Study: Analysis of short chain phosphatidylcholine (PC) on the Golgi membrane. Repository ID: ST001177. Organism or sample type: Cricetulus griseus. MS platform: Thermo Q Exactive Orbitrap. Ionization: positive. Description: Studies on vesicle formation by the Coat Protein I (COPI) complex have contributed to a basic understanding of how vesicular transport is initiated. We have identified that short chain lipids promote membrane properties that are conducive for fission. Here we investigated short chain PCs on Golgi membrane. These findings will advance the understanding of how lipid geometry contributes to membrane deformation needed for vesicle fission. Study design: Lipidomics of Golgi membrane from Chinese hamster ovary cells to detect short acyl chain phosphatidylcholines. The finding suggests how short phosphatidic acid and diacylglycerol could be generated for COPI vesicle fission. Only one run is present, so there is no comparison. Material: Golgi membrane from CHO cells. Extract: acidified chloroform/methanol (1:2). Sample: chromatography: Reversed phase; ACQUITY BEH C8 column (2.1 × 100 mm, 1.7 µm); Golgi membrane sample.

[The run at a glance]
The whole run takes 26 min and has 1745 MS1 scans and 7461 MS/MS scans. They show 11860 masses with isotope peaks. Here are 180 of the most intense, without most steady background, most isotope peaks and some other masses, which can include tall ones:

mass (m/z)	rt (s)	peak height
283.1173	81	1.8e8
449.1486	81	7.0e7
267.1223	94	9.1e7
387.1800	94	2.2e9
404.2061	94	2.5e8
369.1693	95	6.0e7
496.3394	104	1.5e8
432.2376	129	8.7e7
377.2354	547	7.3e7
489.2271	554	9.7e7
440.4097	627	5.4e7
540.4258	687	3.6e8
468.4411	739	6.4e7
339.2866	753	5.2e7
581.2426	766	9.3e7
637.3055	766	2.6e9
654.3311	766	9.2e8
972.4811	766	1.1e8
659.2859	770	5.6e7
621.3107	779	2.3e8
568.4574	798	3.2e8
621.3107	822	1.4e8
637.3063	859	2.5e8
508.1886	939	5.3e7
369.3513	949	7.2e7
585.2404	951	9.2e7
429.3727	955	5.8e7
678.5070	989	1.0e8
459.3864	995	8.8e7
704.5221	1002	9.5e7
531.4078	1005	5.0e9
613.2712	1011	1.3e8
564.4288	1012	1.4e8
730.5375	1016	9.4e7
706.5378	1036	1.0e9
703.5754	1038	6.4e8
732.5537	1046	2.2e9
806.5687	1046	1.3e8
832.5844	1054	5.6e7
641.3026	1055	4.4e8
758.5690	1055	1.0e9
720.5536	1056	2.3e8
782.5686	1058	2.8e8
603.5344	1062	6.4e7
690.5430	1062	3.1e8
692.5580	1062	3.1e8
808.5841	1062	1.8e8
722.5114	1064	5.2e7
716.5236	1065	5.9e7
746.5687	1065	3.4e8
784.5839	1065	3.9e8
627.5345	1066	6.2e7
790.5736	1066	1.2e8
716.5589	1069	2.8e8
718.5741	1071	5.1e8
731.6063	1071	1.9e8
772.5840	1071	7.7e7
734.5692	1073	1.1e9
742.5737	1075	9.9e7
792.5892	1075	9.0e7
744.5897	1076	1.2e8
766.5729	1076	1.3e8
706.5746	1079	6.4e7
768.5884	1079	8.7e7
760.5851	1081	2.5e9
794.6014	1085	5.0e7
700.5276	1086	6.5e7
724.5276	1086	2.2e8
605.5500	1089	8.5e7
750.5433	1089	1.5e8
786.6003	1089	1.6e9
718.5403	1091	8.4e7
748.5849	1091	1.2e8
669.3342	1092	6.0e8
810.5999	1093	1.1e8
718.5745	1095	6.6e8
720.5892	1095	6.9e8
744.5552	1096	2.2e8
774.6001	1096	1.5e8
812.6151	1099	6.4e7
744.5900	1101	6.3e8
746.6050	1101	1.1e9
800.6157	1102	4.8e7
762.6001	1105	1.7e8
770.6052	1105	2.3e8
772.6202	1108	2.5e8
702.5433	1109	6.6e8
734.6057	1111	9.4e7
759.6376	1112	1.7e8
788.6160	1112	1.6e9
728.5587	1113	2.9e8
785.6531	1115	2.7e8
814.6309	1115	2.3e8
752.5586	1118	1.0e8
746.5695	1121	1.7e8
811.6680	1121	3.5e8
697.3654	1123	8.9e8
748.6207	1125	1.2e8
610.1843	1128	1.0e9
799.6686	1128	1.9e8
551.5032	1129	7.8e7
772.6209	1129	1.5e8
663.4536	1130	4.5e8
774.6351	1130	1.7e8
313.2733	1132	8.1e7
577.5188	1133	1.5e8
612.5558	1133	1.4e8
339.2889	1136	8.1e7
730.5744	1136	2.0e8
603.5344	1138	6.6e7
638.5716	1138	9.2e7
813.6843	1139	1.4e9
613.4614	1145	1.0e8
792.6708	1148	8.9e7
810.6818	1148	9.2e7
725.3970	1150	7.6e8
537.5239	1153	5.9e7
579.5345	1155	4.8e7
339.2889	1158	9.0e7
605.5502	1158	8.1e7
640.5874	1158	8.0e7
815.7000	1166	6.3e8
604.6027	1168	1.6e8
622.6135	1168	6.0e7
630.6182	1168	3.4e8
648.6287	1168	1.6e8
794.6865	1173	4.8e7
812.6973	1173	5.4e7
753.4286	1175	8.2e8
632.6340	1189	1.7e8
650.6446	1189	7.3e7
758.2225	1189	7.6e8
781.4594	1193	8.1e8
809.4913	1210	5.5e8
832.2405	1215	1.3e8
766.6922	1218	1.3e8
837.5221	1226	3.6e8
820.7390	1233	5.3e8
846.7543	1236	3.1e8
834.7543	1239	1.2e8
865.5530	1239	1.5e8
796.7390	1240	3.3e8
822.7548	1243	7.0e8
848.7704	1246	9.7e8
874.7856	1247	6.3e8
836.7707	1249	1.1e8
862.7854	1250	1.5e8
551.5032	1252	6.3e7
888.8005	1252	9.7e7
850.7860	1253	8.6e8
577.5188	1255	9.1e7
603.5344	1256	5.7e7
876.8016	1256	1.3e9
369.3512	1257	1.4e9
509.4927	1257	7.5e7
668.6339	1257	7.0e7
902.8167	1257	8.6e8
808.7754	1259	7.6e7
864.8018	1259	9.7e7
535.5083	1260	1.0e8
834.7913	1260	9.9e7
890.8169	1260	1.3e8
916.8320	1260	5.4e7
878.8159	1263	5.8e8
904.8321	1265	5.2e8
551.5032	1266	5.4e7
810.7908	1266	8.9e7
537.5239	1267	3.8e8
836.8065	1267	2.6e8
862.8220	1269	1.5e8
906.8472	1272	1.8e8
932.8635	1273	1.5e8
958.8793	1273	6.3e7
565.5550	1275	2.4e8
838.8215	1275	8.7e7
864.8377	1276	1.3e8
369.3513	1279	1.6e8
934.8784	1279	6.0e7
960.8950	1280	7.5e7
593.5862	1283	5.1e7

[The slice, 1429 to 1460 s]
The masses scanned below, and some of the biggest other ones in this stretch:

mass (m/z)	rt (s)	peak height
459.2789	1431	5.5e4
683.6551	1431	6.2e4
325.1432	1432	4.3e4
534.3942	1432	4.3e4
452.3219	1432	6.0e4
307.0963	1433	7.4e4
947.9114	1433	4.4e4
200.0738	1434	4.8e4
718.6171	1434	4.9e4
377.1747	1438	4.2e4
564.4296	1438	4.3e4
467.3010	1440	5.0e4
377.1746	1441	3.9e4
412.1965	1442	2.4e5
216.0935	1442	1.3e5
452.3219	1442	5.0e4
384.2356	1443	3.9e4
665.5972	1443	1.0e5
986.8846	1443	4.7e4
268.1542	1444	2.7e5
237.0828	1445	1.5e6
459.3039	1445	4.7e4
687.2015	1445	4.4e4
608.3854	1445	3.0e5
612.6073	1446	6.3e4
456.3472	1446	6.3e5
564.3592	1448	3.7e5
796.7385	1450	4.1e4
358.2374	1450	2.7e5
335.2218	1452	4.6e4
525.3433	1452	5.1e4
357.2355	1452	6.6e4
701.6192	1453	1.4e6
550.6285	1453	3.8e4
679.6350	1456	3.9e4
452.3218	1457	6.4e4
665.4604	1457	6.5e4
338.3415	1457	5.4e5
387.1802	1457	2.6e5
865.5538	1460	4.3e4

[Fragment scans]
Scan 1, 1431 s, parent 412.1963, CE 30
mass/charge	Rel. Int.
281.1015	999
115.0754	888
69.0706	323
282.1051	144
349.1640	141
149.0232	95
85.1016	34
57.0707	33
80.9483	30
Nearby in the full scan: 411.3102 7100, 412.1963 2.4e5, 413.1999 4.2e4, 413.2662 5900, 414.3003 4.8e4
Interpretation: Likely formula C20H26O8 ([M+NH4]+, ion C20H30NO8+). Estimated probability 0.96. Class: Benzene and substituted derivatives.
Fragment ions:
  349.1640 C19H25O6+ loss of CH5NO2
  281.1015 C14H17O6+ loss of C6H13NO2
  149.0232 C8H5O3+
  115.0754 C6H11O2+
  69.0706 C5H9+

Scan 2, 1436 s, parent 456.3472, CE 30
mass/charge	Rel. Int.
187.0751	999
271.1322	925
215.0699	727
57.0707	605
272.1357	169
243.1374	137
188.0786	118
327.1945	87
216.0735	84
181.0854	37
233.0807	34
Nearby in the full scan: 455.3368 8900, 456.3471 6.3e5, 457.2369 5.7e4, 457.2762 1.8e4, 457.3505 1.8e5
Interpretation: Tentative composition C29H46NO3+. Estimated probability 0.79.
Fragment ions:
  215.0699 C13H11O3+
  187.0751 C12H11O2+
  57.0707 C4H9+

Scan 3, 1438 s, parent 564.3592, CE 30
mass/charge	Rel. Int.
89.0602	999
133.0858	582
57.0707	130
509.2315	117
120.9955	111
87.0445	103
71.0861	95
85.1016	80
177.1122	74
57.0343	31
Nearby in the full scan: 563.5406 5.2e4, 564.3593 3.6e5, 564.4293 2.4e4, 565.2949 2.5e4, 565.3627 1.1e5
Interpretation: dodecaethylene glycol, OCCOCCOCCOCCOCCOCCOCCOCCOCCOCCOCCOCCO; C24H50O13, [M+NH4]+. No standard was run. Estimated probability 0.93. Class: Organooxygen compounds.
Structure candidates for C24H50O13 [M+NH4]+, most likely first:
  dodecaethylene glycol, OCCOCCOCCOCCOCCOCCOCCOCCOCCOCCOCCOCCO 0.93
  something else 0.07
Fragment ions:
  177.1122 C8H17O4+
  133.0858 C6H13O3+
  89.0602 C4H9O2+
  87.0445 C4H7O2+
  85.1016 C6H13+
  71.0861 C5H11+
  57.0707 C4H9+

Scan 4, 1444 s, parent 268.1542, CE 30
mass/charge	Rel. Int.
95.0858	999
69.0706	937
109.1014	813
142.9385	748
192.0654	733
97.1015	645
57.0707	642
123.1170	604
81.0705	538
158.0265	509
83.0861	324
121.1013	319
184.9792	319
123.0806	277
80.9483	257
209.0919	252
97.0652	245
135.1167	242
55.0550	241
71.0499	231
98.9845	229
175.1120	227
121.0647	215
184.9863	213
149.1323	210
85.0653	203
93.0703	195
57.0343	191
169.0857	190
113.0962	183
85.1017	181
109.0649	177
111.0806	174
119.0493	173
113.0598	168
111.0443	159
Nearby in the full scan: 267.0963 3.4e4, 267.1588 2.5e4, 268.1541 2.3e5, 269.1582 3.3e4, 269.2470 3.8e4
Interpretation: Likely formula C14H18O4 ([M+NH4]+, ion C14H22NO4+). Estimated probability 0.88.
Fragment ions:
  175.1120 C12H15O+ loss of C2H7NO3
  169.0857 C9H13O3+ loss of C5H9NO
  149.1323 C11H17+ loss of C3H5NO4
  135.1167 C10H15+ loss of C4H7NO4
  123.0806 C8H11O+ loss of C6H11NO3
  121.1013 C9H13+ loss of C5H9NO4
  121.0647 C8H9O+ loss of C6H13NO3
  119.0493 C8H7O+ loss of C6H15NO3
  113.0962 C7H13O+ loss of C7H9NO3
  113.0598 C6H9O2+ loss of C8H13NO2
  111.0806 C7H11O+ loss of C7H11NO3
  111.0443 C6H7O2+ loss of C8H15NO2
  109.1014 C8H13+ loss of C6H9NO4
  109.0649 C7H9O+ loss of C7H13NO3
  97.1015 C7H13+ loss of C7H9NO4
  97.0652 C6H9O+ loss of C8H13NO3
  95.0858 C7H11+ loss of C7H11NO4
  93.0703 C7H9+ loss of C7H13NO4
  85.1017 C6H13+ loss of C8H9NO4
  85.0653 C5H9O+ loss of C9H13NO3
  83.0861 C6H11+ loss of C8H11NO4
  81.0705 C6H9+ loss of C8H13NO4
  71.0499 C4H7O+ loss of C10H15NO3
  69.0706 C5H9+ loss of C9H13NO4
  57.0707 C4H9+
  57.0343 C3H5O+
  55.0550 C4H7+

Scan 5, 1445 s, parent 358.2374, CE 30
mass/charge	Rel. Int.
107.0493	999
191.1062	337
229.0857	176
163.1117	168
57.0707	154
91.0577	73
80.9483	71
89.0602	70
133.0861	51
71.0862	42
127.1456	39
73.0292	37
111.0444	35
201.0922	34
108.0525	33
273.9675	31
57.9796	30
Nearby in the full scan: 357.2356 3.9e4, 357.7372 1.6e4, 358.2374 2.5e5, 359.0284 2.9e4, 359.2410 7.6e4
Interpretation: Likely formula C22H28O3 ([M+NH4]+, ion C22H32NO3+). Estimated probability 0.98.
Structure candidates for C22H28O3 [M+NH4]+, most likely first:
  (4-tert-butylphenyl) 2-(4-tert-butylphenoxy)acetate, CC(C)(C)c1ccc(OCC(=O)Oc2ccc(C(C)(C)C)cc2)cc1 0.06
  CC(C)(C)c1cc(Cc2ccc(OC=O)c(C(C)(C)C)c2)ccc1O (in silico) 0.05
  something else 0.89
Fragment ions:
  229.0857 C14H13O3+ loss of C8H19N
  191.1062 C12H15O2+ loss of C10H17NO
  163.1117 C11H15O+ loss of C11H17NO2
  107.0493 C7H7O+
  71.0862 C5H11+
  57.0707 C4H9+

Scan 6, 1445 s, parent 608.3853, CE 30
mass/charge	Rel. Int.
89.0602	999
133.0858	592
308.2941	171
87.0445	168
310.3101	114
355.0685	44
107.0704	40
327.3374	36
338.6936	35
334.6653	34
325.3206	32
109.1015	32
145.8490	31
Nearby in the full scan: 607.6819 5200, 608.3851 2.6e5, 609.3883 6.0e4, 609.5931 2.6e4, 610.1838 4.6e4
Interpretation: HO-PEG13-OH, OCCOCCOCCOCCOCCOCCOCCOCCOCCOCCOCCOCCOCCO; C26H54O14, [M+NH4]+. No standard was run. Estimated probability 0.92. Class: Organooxygen compounds.
Structure candidates for C26H54O14 [M+NH4]+, most likely first:
  HO-PEG13-OH, OCCOCCOCCOCCOCCOCCOCCOCCOCCOCCOCCOCCOCCO 0.92
  something else 0.08
Fragment ions:
  310.3101 C20H40NO+
  133.0858 C6H13O3+
  89.0602 C4H9O2+
  87.0445 C4H7O2+

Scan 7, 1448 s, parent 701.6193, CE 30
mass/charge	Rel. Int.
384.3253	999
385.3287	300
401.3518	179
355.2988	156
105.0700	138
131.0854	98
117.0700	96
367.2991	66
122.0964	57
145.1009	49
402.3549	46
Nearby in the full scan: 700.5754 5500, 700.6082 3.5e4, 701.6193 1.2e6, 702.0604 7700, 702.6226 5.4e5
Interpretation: [M+H]+ of C44H80N2O4; a weak lead is CCCCCCC(O)CCCCCCCCCCC(=O)NCc1cccc(CNC(=O)CCCCCCCCCCC(O)CCCCCC)c1 or something close to it. Estimated probability 0.52. Class: Fatty Acyls.
Fragment ions:
  367.2991 C26H39O+
  145.1009 C11H13+
  131.0854 C10H11+
  122.0964 C8H12N+
  117.0700 C9H9+
  105.0700 C8H9+

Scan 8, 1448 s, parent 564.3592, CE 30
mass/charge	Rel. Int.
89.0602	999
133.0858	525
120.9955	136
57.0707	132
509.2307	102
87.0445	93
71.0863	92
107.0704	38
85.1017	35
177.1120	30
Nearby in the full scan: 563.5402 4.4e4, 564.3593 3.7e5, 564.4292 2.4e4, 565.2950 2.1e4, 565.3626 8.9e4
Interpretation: dodecaethylene glycol, OCCOCCOCCOCCOCCOCCOCCOCCOCCOCCOCCOCCO; C24H50O13, [M+NH4]+. No standard was run. Estimated probability 0.93. Class: Organooxygen compounds.
Structure candidates for C24H50O13 [M+NH4]+, most likely first:
  dodecaethylene glycol, OCCOCCOCCOCCOCCOCCOCCOCCOCCOCCOCCOCCO 0.93
  something else 0.07
Fragment ions:
  133.0858 C6H13O3+
  89.0602 C4H9O2+
  87.0445 C4H7O2+
  71.0863 C5H11+
  57.0707 C4H9+

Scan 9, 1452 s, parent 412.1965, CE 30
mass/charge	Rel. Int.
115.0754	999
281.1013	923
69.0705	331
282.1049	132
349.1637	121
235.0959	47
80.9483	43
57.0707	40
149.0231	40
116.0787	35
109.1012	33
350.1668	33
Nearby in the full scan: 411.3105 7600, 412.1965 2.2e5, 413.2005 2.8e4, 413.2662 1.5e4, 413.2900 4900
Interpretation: Likely formula C20H26O8 ([M+NH4]+, ion C20H30NO8+). Estimated probability 0.96. Class: Benzene and substituted derivatives.
Fragment ions:
  115.0754 C6H11O2+
  69.0705 C5H9+

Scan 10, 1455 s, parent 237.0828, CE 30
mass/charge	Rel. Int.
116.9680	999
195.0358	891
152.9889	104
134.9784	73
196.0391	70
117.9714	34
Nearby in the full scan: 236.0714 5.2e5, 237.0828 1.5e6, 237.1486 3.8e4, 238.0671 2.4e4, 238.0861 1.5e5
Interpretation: Likely inorganic or metal-containing ion. Estimated probability 0.93.

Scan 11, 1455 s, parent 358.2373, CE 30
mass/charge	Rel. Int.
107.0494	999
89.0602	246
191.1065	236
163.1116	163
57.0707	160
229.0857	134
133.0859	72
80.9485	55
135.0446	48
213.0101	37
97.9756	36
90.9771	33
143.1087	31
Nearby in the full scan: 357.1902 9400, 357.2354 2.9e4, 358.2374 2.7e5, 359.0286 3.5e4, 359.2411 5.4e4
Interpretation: Likely formula C22H28O3 ([M+NH4]+, ion C22H32NO3+). Estimated probability 0.98.
Structure candidates for C22H28O3 [M+NH4]+, most likely first:
  (4-tert-butylphenyl) 2-(4-tert-butylphenoxy)acetate, CC(C)(C)c1ccc(OCC(=O)Oc2ccc(C(C)(C)C)cc2)cc1 0.06
  CC(C)(C)c1cc(Cc2ccc(OC=O)c(C(C)(C)C)c2)ccc1O (in silico) 0.05
  something else 0.89
Fragment ions:
  229.0857 C14H13O3+ loss of C8H19N
  191.1065 C12H15O2+ loss of C10H17NO
  163.1116 C11H15O+ loss of C11H17NO2
  135.0446 C8H7O2+
  107.0494 C7H7O+
  57.0707 C4H9+

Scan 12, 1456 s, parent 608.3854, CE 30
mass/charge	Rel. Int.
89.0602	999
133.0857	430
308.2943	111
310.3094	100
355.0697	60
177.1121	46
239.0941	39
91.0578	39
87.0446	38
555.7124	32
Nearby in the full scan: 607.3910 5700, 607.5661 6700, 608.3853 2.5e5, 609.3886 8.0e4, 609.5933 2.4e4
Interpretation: HO-PEG13-OH, OCCOCCOCCOCCOCCOCCOCCOCCOCCOCCOCCOCCOCCO; C26H54O14, [M+NH4]+. No standard was run. Estimated probability 0.93. Class: Organooxygen compounds.
Structure candidates for C26H54O14 [M+NH4]+, most likely first:
  HO-PEG13-OH, OCCOCCOCCOCCOCCOCCOCCOCCOCCOCCOCCOCCOCCO 0.93
  something else 0.07
Fragment ions:
  308.2943 C20H38NO+
  177.1121 C8H17O4+
  133.0857 C6H13O3+
  89.0602 C4H9O2+

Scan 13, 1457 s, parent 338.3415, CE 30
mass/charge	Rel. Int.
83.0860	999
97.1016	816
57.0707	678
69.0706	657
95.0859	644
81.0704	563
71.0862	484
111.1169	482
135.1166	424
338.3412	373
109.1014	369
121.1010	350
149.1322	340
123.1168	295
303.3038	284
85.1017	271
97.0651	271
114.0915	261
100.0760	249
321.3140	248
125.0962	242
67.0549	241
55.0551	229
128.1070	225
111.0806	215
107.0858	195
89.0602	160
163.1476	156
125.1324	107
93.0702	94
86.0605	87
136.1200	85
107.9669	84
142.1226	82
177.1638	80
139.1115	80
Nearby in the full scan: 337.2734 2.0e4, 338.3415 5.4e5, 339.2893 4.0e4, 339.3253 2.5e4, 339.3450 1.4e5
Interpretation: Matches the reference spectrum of FA 22:1 amide: C22H43NO, ion [M+H]+.
Fragment ions:
  338.3412 C22H44NO+ (precursor)
  177.1638 C13H21+
  163.1476 C12H19+
  149.1322 C11H17+
  142.1226 C8H16NO+ loss of C14H28
  139.1115 C9H15O+ loss of C13H29N
  135.1166 C10H15+
  128.1070 C7H14NO+
  125.1324 C9H17+
  125.0962 C8H13O+
  121.1010 C9H13+
  114.0915 C6H12NO+
  111.1169 C8H15+
  111.0806 C7H11O+
  109.1014 C8H13+
  107.0858 C8H11+
  100.0760 C5H10NO+
  97.1016 C7H13+
  97.0651 C6H9O+
  95.0859 C7H11+
  93.0702 C7H9+
  86.0605 C4H8NO+
  85.1017 C6H13+
  83.0860 C6H11+
  81.0704 C6H9+
  71.0862 C5H11+
  69.0706 C5H9+
  67.0549 C5H7+
  57.0707 C4H9+
  55.0551 C4H7+

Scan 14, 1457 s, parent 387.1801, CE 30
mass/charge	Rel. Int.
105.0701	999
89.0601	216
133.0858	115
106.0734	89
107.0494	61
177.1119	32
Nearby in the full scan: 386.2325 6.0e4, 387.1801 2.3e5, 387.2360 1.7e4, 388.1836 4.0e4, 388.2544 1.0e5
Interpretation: Tentative composition C22H27O6+. Estimated probability 0.90.
Fragment ions:
  107.0494 C7H7O+
  105.0701 C8H9+

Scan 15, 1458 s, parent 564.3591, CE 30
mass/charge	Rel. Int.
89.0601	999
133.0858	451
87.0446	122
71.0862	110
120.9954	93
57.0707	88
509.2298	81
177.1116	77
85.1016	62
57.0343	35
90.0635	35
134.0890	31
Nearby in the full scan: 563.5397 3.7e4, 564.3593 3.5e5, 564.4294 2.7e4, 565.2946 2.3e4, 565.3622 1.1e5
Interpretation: dodecaethylene glycol, OCCOCCOCCOCCOCCOCCOCCOCCOCCOCCOCCOCCO; C24H50O13, [M+NH4]+. No standard was run. Estimated probability 0.92.
Structure candidates for C24H50O13 [M+NH4]+, most likely first:
  dodecaethylene glycol, OCCOCCOCCOCCOCCOCCOCCOCCOCCOCCOCCOCCO 0.92
  something else 0.08
Fragment ions:
  177.1116 C8H17O4+
  133.0858 C6H13O3+
  89.0601 C4H9O2+
  87.0446 C4H7O2+
  85.1016 C6H13+
  71.0862 C5H11+
  57.0707 C4H9+

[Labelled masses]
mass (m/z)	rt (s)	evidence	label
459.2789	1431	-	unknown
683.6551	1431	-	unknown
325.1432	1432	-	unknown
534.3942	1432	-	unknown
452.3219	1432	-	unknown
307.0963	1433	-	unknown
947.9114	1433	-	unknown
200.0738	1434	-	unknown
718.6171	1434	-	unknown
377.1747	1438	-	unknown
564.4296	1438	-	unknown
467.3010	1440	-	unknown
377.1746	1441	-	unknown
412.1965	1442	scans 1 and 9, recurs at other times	probably C20H26O8 [M+NH4]+ (perhaps background, or a peak's tail)
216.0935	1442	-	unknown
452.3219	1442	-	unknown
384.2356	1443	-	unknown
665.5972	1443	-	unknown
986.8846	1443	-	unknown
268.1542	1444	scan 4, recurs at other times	probably C14H18O4 [M+NH4]+ (perhaps background, or a peak's tail)
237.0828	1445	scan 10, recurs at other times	probably an inorganic or metal-containing ion (perhaps background, or a peak's tail)
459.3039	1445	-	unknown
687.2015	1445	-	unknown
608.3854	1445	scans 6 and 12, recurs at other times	HO-PEG13-OH, C26H54O14 [M+NH4]+, usually a lab contaminant (perhaps background, or a peak's tail)
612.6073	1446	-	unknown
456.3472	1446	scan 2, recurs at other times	tentatively C29H46NO3+ (perhaps background, or a peak's tail)
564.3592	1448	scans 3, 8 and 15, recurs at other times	dodecaethylene glycol, C24H50O13 [M+NH4]+, usually a lab contaminant (perhaps background, or a peak's tail)
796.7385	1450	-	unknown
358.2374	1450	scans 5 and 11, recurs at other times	probably C22H28O3 [M+NH4]+ (perhaps background, or a peak's tail)
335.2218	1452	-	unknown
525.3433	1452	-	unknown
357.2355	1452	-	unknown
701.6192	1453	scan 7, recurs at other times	tentatively CCCCCCC(O)CCCCCCCCCCC(=O)NCc1cccc(CNC(=O)CCCCCCCCCCC(O)CCCCCC)c1 or an isomer, C44H80N2O4 [M+H]+, usually a lab contaminant (perhaps background, or a peak's tail)
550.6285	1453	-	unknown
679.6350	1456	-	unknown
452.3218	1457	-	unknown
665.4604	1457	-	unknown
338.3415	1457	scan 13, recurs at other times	putatively FA 22:1 amide, C22H43NO [M+H]+, usually a lab contaminant (perhaps background, or a peak's tail)
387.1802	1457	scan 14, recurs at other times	tentatively C22H27O6+ (perhaps background, or a peak's tail)
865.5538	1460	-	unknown